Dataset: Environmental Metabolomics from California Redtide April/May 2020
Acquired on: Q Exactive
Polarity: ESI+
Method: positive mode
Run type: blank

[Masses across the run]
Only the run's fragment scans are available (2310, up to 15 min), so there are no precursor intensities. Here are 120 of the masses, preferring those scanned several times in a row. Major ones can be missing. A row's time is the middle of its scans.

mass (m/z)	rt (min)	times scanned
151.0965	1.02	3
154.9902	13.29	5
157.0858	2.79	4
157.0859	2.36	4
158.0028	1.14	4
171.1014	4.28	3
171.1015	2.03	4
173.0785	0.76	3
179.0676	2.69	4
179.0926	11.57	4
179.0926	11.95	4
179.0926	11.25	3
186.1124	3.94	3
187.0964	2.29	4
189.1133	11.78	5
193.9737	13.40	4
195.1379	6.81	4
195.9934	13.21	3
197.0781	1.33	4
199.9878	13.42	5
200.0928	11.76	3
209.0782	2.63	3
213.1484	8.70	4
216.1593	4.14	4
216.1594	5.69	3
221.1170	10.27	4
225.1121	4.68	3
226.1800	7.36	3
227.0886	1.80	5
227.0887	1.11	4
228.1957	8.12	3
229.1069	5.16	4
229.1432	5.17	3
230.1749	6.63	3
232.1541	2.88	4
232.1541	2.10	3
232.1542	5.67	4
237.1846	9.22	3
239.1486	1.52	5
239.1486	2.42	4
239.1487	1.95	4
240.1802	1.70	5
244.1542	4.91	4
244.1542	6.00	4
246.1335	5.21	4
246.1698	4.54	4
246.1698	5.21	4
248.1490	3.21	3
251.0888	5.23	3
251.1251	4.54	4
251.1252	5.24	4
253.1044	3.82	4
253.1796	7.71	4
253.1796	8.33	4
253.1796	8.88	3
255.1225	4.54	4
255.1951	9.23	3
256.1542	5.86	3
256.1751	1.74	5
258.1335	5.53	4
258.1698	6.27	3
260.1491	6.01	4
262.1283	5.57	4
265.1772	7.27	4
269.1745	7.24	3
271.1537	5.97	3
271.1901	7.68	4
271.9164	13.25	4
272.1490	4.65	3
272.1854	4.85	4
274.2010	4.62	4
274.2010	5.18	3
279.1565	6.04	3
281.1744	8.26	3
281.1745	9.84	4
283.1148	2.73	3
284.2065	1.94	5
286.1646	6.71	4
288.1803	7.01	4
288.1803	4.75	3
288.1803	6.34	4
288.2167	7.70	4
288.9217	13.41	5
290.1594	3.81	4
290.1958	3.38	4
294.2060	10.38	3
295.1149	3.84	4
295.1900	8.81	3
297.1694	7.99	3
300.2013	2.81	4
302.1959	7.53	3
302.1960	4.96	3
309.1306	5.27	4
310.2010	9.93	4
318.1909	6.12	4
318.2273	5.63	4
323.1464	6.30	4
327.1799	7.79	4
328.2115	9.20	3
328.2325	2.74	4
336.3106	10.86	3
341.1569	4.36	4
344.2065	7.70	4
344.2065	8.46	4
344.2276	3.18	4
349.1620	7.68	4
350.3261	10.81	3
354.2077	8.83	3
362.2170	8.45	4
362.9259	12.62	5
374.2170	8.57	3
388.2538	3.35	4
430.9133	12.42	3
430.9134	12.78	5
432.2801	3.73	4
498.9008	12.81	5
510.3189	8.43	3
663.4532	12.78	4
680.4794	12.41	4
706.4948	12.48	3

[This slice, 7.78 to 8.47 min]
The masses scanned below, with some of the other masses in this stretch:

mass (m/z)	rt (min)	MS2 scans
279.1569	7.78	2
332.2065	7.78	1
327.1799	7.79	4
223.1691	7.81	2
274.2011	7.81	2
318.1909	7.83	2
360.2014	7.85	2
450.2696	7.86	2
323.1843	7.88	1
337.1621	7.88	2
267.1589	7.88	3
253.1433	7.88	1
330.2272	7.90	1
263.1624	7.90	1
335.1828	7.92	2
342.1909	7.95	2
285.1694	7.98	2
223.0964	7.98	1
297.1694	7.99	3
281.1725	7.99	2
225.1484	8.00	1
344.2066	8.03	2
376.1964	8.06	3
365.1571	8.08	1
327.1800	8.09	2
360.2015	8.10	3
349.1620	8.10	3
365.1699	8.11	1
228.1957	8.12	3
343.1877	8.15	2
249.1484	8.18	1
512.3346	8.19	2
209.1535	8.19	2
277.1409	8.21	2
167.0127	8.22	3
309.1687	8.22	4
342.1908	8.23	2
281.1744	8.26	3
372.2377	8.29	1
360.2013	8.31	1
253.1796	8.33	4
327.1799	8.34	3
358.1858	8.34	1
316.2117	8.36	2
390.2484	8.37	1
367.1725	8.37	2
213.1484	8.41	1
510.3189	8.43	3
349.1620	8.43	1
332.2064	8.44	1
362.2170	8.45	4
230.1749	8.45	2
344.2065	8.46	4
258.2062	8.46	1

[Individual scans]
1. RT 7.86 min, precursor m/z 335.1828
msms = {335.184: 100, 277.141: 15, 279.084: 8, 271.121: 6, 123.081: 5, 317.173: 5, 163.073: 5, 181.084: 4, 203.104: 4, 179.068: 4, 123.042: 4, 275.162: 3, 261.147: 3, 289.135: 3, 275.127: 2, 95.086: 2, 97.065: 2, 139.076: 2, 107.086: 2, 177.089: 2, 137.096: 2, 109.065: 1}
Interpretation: Likely formula C17H28O5 ([M+Na]+, ion C17H28NaO5+).
Peaks: m/z 95.086 C7H11+; m/z 97.065 C6H9O+; m/z 107.086 C8H11+; m/z 109.065 C7H9O+; m/z 123.042 C5H8NaO2+; m/z 139.076 C8H11O2+; m/z 163.073 C8H12NaO2+; m/z 177.089 C9H14NaO2+; m/z 179.068 C8H12NaO3+; m/z 181.084 C8H14NaO3+; m/z 203.104 C11H16NaO2+; m/z 261.147 C14H22NaO3+ loss of C3H6O2; m/z 275.127 C14H20NaO4+ loss of C3H8O; m/z 275.162 C15H24NaO3+ loss of C2H4O2; m/z 277.141 C14H22NaO4+ loss of C3H6O; m/z 317.173 C17H26NaO4+ loss of H2O; m/z 335.184 C17H28NaO5+ precursor

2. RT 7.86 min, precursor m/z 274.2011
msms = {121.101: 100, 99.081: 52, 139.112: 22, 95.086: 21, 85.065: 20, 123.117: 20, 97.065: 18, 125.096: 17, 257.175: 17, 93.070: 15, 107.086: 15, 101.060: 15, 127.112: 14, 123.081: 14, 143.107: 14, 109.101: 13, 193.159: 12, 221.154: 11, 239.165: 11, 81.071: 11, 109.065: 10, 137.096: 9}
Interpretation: Ion formula C14H28NO4+; adduct and structure open.
Peaks: m/z 81.071 C6H9+; m/z 85.065 C5H9O+; m/z 93.070 C7H9+; m/z 95.086 C7H11+; m/z 97.065 C6H9O+; m/z 99.081 C6H11O+; m/z 101.060 C5H9O2+; m/z 107.086 C8H11+; m/z 109.065 C7H9O+; m/z 109.101 C8H13+; m/z 123.117 C9H15+; m/z 125.096 C8H13O+; m/z 127.112 C8H15O+; m/z 139.112 C9H15O+; m/z 143.107 C8H15O2+; m/z 193.159 C13H21O+; m/z 221.154 C14H21O2+ loss of 2 H2O + NH3; m/z 239.165 C14H23O3+ loss of H2O + NH3; m/z 257.175 C14H25O4+ loss of NH3

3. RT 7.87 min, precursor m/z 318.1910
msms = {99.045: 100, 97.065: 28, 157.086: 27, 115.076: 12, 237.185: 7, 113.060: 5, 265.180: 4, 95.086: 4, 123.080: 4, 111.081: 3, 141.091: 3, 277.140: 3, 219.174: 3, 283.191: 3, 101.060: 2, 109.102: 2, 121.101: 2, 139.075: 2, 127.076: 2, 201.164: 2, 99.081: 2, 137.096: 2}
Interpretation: Likely formula C15H24O6 ([M+NH4]+, ion C15H28NO6+).
Peaks: m/z 97.065 C6H9O+; m/z 99.045 C5H7O2+; m/z 113.060 C6H9O2+; m/z 115.076 C6H11O2+; m/z 157.086 C8H13O3+

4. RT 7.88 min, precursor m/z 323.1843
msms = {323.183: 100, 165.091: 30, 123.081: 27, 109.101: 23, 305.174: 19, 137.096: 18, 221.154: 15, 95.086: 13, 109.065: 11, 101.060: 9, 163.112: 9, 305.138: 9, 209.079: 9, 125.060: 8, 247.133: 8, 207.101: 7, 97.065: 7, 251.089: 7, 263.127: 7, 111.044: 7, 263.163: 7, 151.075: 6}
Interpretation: Losses from the precursor: H2O to 305.174. Small ions: 125.060 C7H9O2+, 111.044 C6H7O2+, 109.101 C8H13+, 109.065 C7H9O+, 101.060 C5H9O2+, 97.065 C6H9O+, 95.086 C7H11+. Formula: undetermined. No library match.

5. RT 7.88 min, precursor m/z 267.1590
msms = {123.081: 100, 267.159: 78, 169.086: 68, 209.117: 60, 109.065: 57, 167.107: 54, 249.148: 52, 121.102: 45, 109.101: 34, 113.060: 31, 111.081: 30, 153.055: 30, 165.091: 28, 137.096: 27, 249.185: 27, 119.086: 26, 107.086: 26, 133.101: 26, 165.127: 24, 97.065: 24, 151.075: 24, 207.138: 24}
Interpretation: Ion formula C15H23O4+; adduct and structure open.
Peaks: m/z 97.065 C6H9O+; m/z 107.086 C8H11+; m/z 109.065 C7H9O+; m/z 109.101 C8H13+; m/z 111.081 C7H11O+; m/z 113.060 C6H9O2+; m/z 119.086 C9H11+; m/z 133.101 C10H13+; m/z 151.075 C9H11O2+; m/z 153.055 C8H9O3+; m/z 165.091 C10H13O2+; m/z 165.127 C11H17O+; m/z 167.107 C10H15O2+; m/z 169.086 C9H13O3+ loss of C6H10O; m/z 207.138 C13H19O2+ loss of C2H4O2; m/z 209.117 C12H17O3+ loss of C3H6O; m/z 249.148 C15H21O3+ loss of H2O; m/z 267.159 C15H23O4+ precursor
Ranked candidates: Dihydroartemisinin, CC1CCC2C(C)C(O)OC3OC4(C)CCC1C32OO4 as [M+H-H2O]+ (0.14); Deoxyartemisinin, CC1CCC2C(C)C(=O)OC3OC4(C)CCC1C32O4 as [M+H]+ (0.05); CC1=COC2OC3(C)CCC4C(C)CCC1C24OO3 as [M+H]+ (0.03); CC(=CCC1(C)CC(=O)CC(C)(C)C1=O)CC(=O)O as [M+H]+ (0.03); other (0.75)

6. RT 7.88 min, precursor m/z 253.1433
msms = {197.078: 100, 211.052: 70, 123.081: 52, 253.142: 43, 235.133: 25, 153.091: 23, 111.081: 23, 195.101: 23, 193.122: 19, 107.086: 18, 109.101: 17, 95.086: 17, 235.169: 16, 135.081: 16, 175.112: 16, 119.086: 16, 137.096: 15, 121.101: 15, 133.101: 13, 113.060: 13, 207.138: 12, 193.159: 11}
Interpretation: Ion formula C14H21O4+; adduct and structure open. A better scan would help confirm this.
Peaks: m/z 95.086 C7H11+; m/z 107.086 C8H11+; m/z 109.101 C8H13+; m/z 111.081 C7H11O+; m/z 113.060 C6H9O2+; m/z 119.086 C9H11+; m/z 133.101 C10H13+; m/z 135.081 C9H11O+; m/z 153.091 C9H13O2+; m/z 175.112 C12H15O+ loss of C2H6O3; m/z 193.122 C12H17O2+ loss of C2H4O2; m/z 195.101 C11H15O3+ loss of C3H6O; m/z 207.138 C13H19O2+ loss of CH2O2; m/z 235.133 C14H19O3+ loss of H2O; m/z 253.142 C14H21O4+ precursor

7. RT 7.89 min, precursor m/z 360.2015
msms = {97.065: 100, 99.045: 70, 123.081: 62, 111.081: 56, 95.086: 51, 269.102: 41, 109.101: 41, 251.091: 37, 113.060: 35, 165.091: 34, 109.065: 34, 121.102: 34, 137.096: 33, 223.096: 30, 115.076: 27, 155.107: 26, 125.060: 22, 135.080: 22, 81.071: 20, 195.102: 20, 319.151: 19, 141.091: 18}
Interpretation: Likely formula C17H26O7 ([M+NH4]+, ion C17H30NO7+).
Peaks: m/z 81.071 C6H9+; m/z 95.086 C7H11+; m/z 97.065 C6H9O+; m/z 99.045 C5H7O2+; m/z 109.065 C7H9O+; m/z 109.101 C8H13+; m/z 111.081 C7H11O+; m/z 113.060 C6H9O2+; m/z 115.076 C6H11O2+; m/z 125.060 C7H9O2+; m/z 135.080 C9H11O+; m/z 141.091 C8H13O2+; m/z 155.107 C9H15O2+; m/z 165.091 C10H13O2+; m/z 195.102 C11H15O3+

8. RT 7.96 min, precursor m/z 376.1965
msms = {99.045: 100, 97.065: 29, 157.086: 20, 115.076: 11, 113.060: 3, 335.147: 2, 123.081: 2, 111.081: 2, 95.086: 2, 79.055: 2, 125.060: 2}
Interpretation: Ion formula C17H30NO8+; adduct and structure open.
Peaks: m/z 97.065 C6H9O+; m/z 99.045 C5H7O2+; m/z 115.076 C6H11O2+; m/z 157.086 C8H13O3+

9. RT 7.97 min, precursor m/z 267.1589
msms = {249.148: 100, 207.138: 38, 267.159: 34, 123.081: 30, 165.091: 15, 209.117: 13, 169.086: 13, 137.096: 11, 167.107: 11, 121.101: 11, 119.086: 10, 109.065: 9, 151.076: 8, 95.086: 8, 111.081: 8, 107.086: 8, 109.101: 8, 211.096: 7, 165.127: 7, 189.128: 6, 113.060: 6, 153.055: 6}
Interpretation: Ion formula C15H23O4+; adduct and structure open.
Peaks: m/z 95.086 C7H11+; m/z 107.086 C8H11+; m/z 109.065 C7H9O+; m/z 109.101 C8H13+; m/z 111.081 C7H11O+; m/z 113.060 C6H9O2+; m/z 119.086 C9H11+; m/z 151.076 C9H11O2+; m/z 153.055 C8H9O3+; m/z 165.091 C10H13O2+; m/z 165.127 C11H17O+; m/z 167.107 C10H15O2+; m/z 169.086 C9H13O3+ loss of C6H10O; m/z 189.128 C13H17O+ loss of C2H6O3; m/z 207.138 C13H19O2+ loss of C2H4O2; m/z 209.117 C12H17O3+ loss of C3H6O; m/z 249.148 C15H21O3+ loss of H2O; m/z 267.159 C15H23O4+ precursor

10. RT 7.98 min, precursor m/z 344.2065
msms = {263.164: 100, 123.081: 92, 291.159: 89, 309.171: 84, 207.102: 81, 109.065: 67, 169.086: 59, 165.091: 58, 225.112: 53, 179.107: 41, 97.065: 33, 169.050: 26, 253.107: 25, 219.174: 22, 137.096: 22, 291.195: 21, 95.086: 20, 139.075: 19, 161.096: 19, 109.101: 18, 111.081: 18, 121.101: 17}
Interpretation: Likely formula C17H26O6 ([M+NH4]+, ion C17H30NO6+).
Peaks: m/z 95.086 C7H11+; m/z 97.065 C6H9O+; m/z 109.065 C7H9O+; m/z 109.101 C8H13+; m/z 111.081 C7H11O+; m/z 139.075 C8H11O2+; m/z 161.096 C11H13O+; m/z 165.091 C10H13O2+; m/z 169.050 C8H9O4+; m/z 169.086 C9H13O3+; m/z 179.107 C11H15O2+; m/z 219.174 C15H23O+; m/z 225.112 C12H17O4+; m/z 263.164 C16H23O3+; m/z 291.159 C17H23O4+ loss of 2 H2O + NH3; m/z 309.171 C17H25O5+ loss of H2O + NH3

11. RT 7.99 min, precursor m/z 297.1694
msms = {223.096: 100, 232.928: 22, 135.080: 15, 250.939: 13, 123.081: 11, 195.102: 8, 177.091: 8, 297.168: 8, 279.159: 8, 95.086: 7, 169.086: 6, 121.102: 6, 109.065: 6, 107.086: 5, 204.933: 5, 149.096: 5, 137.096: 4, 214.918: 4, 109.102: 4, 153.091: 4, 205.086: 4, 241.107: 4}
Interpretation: Ion formula C16H25O5+; adduct and structure open.
Peaks: m/z 95.086 C7H11+; m/z 107.086 C8H11+; m/z 109.065 C7H9O+; m/z 135.080 C9H11O+; m/z 149.096 C10H13O+; m/z 169.086 C9H13O3+; m/z 177.091 C11H13O2+; m/z 195.102 C11H15O3+; m/z 223.096 C12H15O4+ loss of C4H10O; m/z 297.168 C16H25O5+ precursor

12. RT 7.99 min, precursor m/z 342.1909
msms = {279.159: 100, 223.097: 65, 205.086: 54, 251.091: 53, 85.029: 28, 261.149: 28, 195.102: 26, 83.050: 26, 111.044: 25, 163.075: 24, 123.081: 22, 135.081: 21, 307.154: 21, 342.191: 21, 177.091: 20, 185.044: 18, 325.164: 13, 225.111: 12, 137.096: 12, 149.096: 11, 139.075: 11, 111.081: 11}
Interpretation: Likely formula C17H24O6 ([M+NH4]+, ion C17H28NO6+).
Peaks: m/z 83.050 C5H7O+; m/z 85.029 C4H5O2+; m/z 111.044 C6H7O2+; m/z 111.081 C7H11O+; m/z 135.081 C9H11O+; m/z 139.075 C8H11O2+; m/z 149.096 C10H13O+; m/z 163.075 C10H11O2+; m/z 177.091 C11H13O2+; m/z 185.044 C8H9O5+; m/z 195.102 C11H15O3+; m/z 223.097 C12H15O4+; m/z 261.149 C16H21O3+; m/z 279.159 C16H23O4+ loss of CH5NO2; m/z 307.154 C17H23O5+ loss of H2O + NH3; m/z 342.191 C17H28NO6+ precursor

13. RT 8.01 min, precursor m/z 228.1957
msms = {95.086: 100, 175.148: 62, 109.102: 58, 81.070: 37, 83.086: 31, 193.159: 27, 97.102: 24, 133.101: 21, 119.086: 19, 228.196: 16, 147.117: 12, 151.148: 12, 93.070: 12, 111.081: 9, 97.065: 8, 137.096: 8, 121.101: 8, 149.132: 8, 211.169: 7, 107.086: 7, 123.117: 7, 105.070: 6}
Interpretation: Ion formula C13H26NO2+; adduct and structure open.
Peaks: m/z 81.070 C6H9+; m/z 83.086 C6H11+; m/z 93.070 C7H9+; m/z 95.086 C7H11+; m/z 97.065 C6H9O+; m/z 97.102 C7H13+; m/z 105.070 C8H9+; m/z 107.086 C8H11+; m/z 109.102 C8H13+; m/z 111.081 C7H11O+; m/z 119.086 C9H11+; m/z 123.117 C9H15+; m/z 133.101 C10H13+; m/z 147.117 C11H15+; m/z 149.132 C11H17+; m/z 151.148 C11H19+ loss of C2H7NO2; m/z 175.148 C13H19+ loss of 2 H2O + NH3; m/z 193.159 C13H21O+ loss of H2O + NH3; m/z 211.169 C13H23O2+ loss of NH3; m/z 228.196 C13H26NO2+ precursor

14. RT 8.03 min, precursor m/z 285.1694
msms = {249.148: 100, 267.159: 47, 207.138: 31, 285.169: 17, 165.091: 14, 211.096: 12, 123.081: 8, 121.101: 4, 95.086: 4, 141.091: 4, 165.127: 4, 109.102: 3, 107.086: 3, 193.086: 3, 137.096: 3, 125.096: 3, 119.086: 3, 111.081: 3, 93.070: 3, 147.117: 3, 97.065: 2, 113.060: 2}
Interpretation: Likely formula C15H24O5 ([M+H]+, ion C15H25O5+).
Peaks: m/z 95.086 C7H11+; m/z 141.091 C8H13O2+; m/z 165.091 C10H13O2+; m/z 207.138 C13H19O2+ loss of C2H6O3; m/z 211.096 C11H15O4+ loss of C4H10O; m/z 249.148 C15H21O3+ loss of 2 H2O; m/z 267.159 C15H23O4+ loss of H2O; m/z 285.169 C15H25O5+ precursor
Ranked candidates for C15H24O5 [M+H]+: Dihydroartemisinin, CC1CCC2C(C)C(O)OC3OC4(C)CCC1C32OO4 (0.15); CC(C)(C)C1(O)CC2OCCC23COC2OCC(O)C231 (0.03); other (0.82)

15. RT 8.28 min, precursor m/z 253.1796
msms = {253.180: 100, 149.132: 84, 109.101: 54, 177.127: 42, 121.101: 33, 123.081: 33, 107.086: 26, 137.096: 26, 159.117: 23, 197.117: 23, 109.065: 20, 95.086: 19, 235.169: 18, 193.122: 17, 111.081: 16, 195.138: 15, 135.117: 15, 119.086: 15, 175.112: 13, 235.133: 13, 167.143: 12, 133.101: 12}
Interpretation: Likely formula C15H24O3 ([M+H]+, ion C15H25O3+).
Peaks: m/z 95.086 C7H11+; m/z 107.086 C8H11+; m/z 109.065 C7H9O+; m/z 109.101 C8H13+; m/z 111.081 C7H11O+; m/z 119.086 C9H11+; m/z 133.101 C10H13+; m/z 135.117 C10H15+; m/z 149.132 C11H17+; m/z 159.117 C12H15+; m/z 167.143 C11H19O+ loss of C4H6O2; m/z 175.112 C12H15O+; m/z 177.127 C12H17O+ loss of C3H8O2; m/z 193.122 C12H17O2+ loss of C3H8O; m/z 195.138 C12H19O2+ loss of C3H6O; m/z 197.117 C11H17O3+ loss of C4H8; m/z 253.180 C15H25O3+ precursor

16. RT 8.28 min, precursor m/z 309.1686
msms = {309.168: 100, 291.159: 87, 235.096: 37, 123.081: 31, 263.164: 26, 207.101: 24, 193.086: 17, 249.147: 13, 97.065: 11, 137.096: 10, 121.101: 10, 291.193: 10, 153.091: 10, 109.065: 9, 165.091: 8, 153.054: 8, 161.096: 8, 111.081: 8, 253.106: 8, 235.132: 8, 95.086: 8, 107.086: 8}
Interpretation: Losses from the precursor: H2O to 291.159, CH2O2 to 263.164. Small ions: 161.096 C11H13O+, 111.081 C7H11O+, 109.065 C7H9O+, 107.086 C8H11+, 97.065 C6H9O+, 95.086 C7H11+. Formula: undetermined. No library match.

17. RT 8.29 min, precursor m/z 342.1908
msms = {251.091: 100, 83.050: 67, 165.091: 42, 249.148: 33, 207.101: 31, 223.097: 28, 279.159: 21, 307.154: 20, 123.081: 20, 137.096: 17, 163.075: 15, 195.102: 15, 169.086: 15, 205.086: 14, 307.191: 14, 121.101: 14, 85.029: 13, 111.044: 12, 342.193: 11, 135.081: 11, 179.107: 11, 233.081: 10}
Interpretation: Likely formula C17H24O6 ([M+NH4]+, ion C17H28NO6+).
Peaks: m/z 83.050 C5H7O+; m/z 85.029 C4H5O2+; m/z 111.044 C6H7O2+; m/z 135.081 C9H11O+; m/z 163.075 C10H11O2+; m/z 165.091 C10H13O2+; m/z 169.086 C9H13O3+; m/z 179.107 C11H15O2+; m/z 195.102 C11H15O3+; m/z 207.101 C12H15O3+; m/z 223.097 C12H15O4+; m/z 249.148 C15H21O3+ loss of C2H7NO3; m/z 279.159 C16H23O4+ loss of CH5NO2; m/z 307.154 C17H23O5+ loss of H2O + NH3; m/z 342.193 C17H28NO6+ precursor

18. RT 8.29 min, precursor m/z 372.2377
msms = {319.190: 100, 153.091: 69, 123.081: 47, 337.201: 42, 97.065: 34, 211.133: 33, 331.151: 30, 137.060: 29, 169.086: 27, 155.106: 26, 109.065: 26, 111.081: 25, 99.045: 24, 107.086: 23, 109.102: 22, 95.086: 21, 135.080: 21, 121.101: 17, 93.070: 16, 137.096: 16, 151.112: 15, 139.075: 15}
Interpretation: Likely formula C19H30O6 ([M+NH4]+, ion C19H34NO6+).
Peaks: m/z 93.070 C7H9+; m/z 95.086 C7H11+; m/z 97.065 C6H9O+; m/z 99.045 C5H7O2+; m/z 107.086 C8H11+; m/z 109.065 C7H9O+; m/z 109.102 C8H13+; m/z 111.081 C7H11O+; m/z 135.080 C9H11O+; m/z 137.060 C8H9O2+; m/z 139.075 C8H11O2+; m/z 151.112 C10H15O+; m/z 153.091 C9H13O2+; m/z 155.106 C9H15O2+; m/z 169.086 C9H13O3+; m/z 211.133 C12H19O3+

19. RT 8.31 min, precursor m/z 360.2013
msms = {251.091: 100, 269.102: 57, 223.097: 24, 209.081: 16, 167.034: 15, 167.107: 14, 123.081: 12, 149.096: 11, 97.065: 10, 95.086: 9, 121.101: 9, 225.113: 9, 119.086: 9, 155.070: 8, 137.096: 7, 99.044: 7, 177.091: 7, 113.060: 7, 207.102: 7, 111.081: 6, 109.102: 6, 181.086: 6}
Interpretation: Ion formula probably C17H30NO7+. Some main peaks are unassigned, so the spectrum may be mixed.

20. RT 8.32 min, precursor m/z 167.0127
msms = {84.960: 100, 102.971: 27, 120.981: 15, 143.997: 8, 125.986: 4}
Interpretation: Likely inorganic or metal-containing ion.

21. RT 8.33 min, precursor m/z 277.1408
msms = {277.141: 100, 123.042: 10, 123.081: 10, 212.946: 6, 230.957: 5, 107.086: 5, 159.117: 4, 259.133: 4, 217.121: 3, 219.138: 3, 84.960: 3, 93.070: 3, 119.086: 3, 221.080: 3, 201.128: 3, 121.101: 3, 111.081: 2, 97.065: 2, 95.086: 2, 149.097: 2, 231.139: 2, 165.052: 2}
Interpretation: Likely formula C14H22O4 ([M+Na]+, ion C14H22NaO4+).
Peaks: m/z 93.070 C7H9+; m/z 95.086 C7H11+; m/z 97.065 C6H9O+; m/z 107.086 C8H11+; m/z 111.081 C7H11O+; m/z 119.086 C9H11+; m/z 123.042 C5H8NaO2+; m/z 149.097 C10H13O+; m/z 159.117 C12H15+; m/z 165.052 C7H10NaO3+; m/z 201.128 C14H17O+; m/z 217.121 C12H18NaO2+ loss of C2H4O2; m/z 219.138 C14H19O2+; m/z 221.080 C10H14NaO4+ loss of C4H8; m/z 277.141 C14H22NaO4+ precursor

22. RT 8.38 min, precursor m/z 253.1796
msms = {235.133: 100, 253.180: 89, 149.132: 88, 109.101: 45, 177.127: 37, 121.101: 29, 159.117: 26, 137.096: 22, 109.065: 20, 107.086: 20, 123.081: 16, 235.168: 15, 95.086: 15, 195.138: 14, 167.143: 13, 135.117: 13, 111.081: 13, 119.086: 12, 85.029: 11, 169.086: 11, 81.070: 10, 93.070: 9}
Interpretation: Ion formula C15H25O3+; adduct and structure open.
Peaks: m/z 81.070 C6H9+; m/z 85.029 C4H5O2+; m/z 93.070 C7H9+; m/z 95.086 C7H11+; m/z 107.086 C8H11+; m/z 109.065 C7H9O+; m/z 109.101 C8H13+; m/z 111.081 C7H11O+; m/z 119.086 C9H11+; m/z 135.117 C10H15+; m/z 149.132 C11H17+; m/z 159.117 C12H15+; m/z 167.143 C11H19O+ loss of C4H6O2; m/z 169.086 C9H13O3+ loss of C6H12; m/z 177.127 C12H17O+ loss of C3H8O2; m/z 195.138 C12H19O2+ loss of C3H6O; m/z 253.180 C15H25O3+ precursor

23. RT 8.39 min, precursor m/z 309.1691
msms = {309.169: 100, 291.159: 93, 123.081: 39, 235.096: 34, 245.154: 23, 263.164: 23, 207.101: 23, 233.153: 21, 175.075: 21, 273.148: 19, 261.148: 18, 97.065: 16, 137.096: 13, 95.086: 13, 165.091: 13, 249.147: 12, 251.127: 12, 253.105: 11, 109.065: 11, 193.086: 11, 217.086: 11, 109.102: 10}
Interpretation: Losses from the precursor: H2O to 291.159, 2 H2O to 273.148, CH2O2 to 263.164, CH2O2 + H2O to 245.154. Small ions: 109.102 C8H13+, 109.065 C7H9O+, 97.065 C6H9O+, 95.086 C7H11+. Formula: undetermined. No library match.

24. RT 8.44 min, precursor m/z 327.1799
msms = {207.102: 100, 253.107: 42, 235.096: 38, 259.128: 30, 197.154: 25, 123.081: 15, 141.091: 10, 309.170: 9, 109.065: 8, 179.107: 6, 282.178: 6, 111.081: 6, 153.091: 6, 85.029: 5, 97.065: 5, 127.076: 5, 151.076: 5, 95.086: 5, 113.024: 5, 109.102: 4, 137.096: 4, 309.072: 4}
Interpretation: Likely formula C17H26O6 ([M+H]+, ion C17H27O6+).
Peaks: m/z 85.029 C4H5O2+; m/z 95.086 C7H11+; m/z 97.065 C6H9O+; m/z 109.065 C7H9O+; m/z 109.102 C8H13+; m/z 111.081 C7H11O+; m/z 113.024 C5H5O3+; m/z 127.076 C7H11O2+; m/z 141.091 C8H13O2+; m/z 151.076 C9H11O2+; m/z 153.091 C9H13O2+; m/z 179.107 C11H15O2+; m/z 197.154 C12H21O2+; m/z 207.102 C12H15O3+; m/z 253.107 C13H17O5+ loss of C4H10O; m/z 309.170 C17H25O5+ loss of H2O

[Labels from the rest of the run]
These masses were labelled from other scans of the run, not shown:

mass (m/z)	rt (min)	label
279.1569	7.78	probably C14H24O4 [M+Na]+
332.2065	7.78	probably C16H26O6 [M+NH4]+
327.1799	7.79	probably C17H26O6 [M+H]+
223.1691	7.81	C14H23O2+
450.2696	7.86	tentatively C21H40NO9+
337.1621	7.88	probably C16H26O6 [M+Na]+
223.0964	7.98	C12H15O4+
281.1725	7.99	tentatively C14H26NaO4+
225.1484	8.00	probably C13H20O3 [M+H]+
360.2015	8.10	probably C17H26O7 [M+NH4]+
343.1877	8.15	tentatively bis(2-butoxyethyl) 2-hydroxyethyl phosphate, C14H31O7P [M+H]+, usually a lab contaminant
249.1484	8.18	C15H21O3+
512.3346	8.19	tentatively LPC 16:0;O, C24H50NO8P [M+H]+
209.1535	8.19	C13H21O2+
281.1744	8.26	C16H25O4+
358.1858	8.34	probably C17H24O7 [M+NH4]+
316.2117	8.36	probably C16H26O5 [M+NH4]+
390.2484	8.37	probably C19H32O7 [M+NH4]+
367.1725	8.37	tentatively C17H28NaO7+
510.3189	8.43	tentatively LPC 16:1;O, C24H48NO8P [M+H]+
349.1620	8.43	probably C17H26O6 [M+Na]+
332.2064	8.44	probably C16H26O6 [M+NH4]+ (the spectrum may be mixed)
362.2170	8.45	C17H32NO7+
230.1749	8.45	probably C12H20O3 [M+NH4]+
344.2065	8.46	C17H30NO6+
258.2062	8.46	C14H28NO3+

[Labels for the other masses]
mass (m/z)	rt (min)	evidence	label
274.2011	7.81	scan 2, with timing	probably [M+NH4]+ of the molecule that gives 279.1569 (C14H24O4)
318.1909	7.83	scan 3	probably C15H24O6 [M+NH4]+
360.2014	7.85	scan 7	probably C17H26O7 [M+NH4]+
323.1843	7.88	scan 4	no label
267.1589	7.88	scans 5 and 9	C15H23O4+
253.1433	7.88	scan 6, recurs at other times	probably C14H21O4+ (perhaps background, or a peak's tail)
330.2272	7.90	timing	probably [M+NH4]+ of the molecule that gives 335.1828 (C17H28O5)
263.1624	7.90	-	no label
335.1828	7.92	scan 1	probably C17H28O5 [M+Na]+
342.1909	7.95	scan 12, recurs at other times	probably C17H24O6 [M+NH4]+ (perhaps background, or a peak's tail)
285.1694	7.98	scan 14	probably C15H24O5 [M+H]+
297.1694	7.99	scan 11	C16H25O5+
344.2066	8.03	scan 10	probably C17H26O6 [M+NH4]+
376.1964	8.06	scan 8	C17H30NO8+
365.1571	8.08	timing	probably [M+Na]+ of the molecule that gives 360.2015 (C17H26O7)
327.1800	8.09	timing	probably [M+H]+ of the molecule that gives 344.2066 (C17H26O6)
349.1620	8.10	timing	probably [M+Na]+ of the molecule that gives 344.2066 (C17H26O6)
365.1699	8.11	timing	probably [M+Na]+ of the molecule that gives 343.1877 (tentatively bis(2-butoxyethyl) 2-hydroxyethyl phosphate), usually a lab contaminant
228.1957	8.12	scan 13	C13H26NO2+
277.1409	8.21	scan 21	probably C14H22O4 [M+Na]+
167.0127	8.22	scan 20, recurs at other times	probably an inorganic or metal-containing ion (perhaps background, or a peak's tail)
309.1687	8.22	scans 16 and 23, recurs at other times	no label (perhaps background, or a peak's tail)
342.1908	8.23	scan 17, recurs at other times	probably C17H24O6 [M+NH4]+ (perhaps background, or a peak's tail)
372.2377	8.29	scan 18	probably C19H30O6 [M+NH4]+
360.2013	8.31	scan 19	tentatively C17H30NO7+ (the spectrum may be mixed)
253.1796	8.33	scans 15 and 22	probably C15H24O3 [M+H]+
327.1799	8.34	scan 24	probably C17H26O6 [M+H]+
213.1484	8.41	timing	probably [M+H]+ of the molecule that gives 230.1749 (C12H20O3)

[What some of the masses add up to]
- At 7.78 min, 2 masses probably come from one molecule, C14H24O4: 279.1569 [M+Na]+ and 274.2011 [M+NH4]+.
- At 7.92 min, 2 masses probably come from one molecule, C17H28O5: 335.1828 [M+Na]+ and 330.2272 [M+NH4]+.
- At 8.03 min, 3 masses probably come from one molecule, C17H26O6: 344.2066 [M+NH4]+, 327.1800 [M+H]+ and 349.1620 [M+Na]+.
- At 8.10 min, 2 masses probably come from one molecule, C17H26O7: 360.2015 [M+NH4]+ and 365.1571 [M+Na]+.
- At 8.15 min, 2 masses probably come from one molecule, tentatively bis(2-butoxyethyl) 2-hydroxyethyl phosphate (C14H31O7P), usually a lab contaminant: 343.1877 [M+H]+ and 365.1699 [M+Na]+.
- At 8.45 min, 2 masses probably come from one molecule, C12H20O3: 230.1749 [M+NH4]+ and 213.1484 [M+H]+.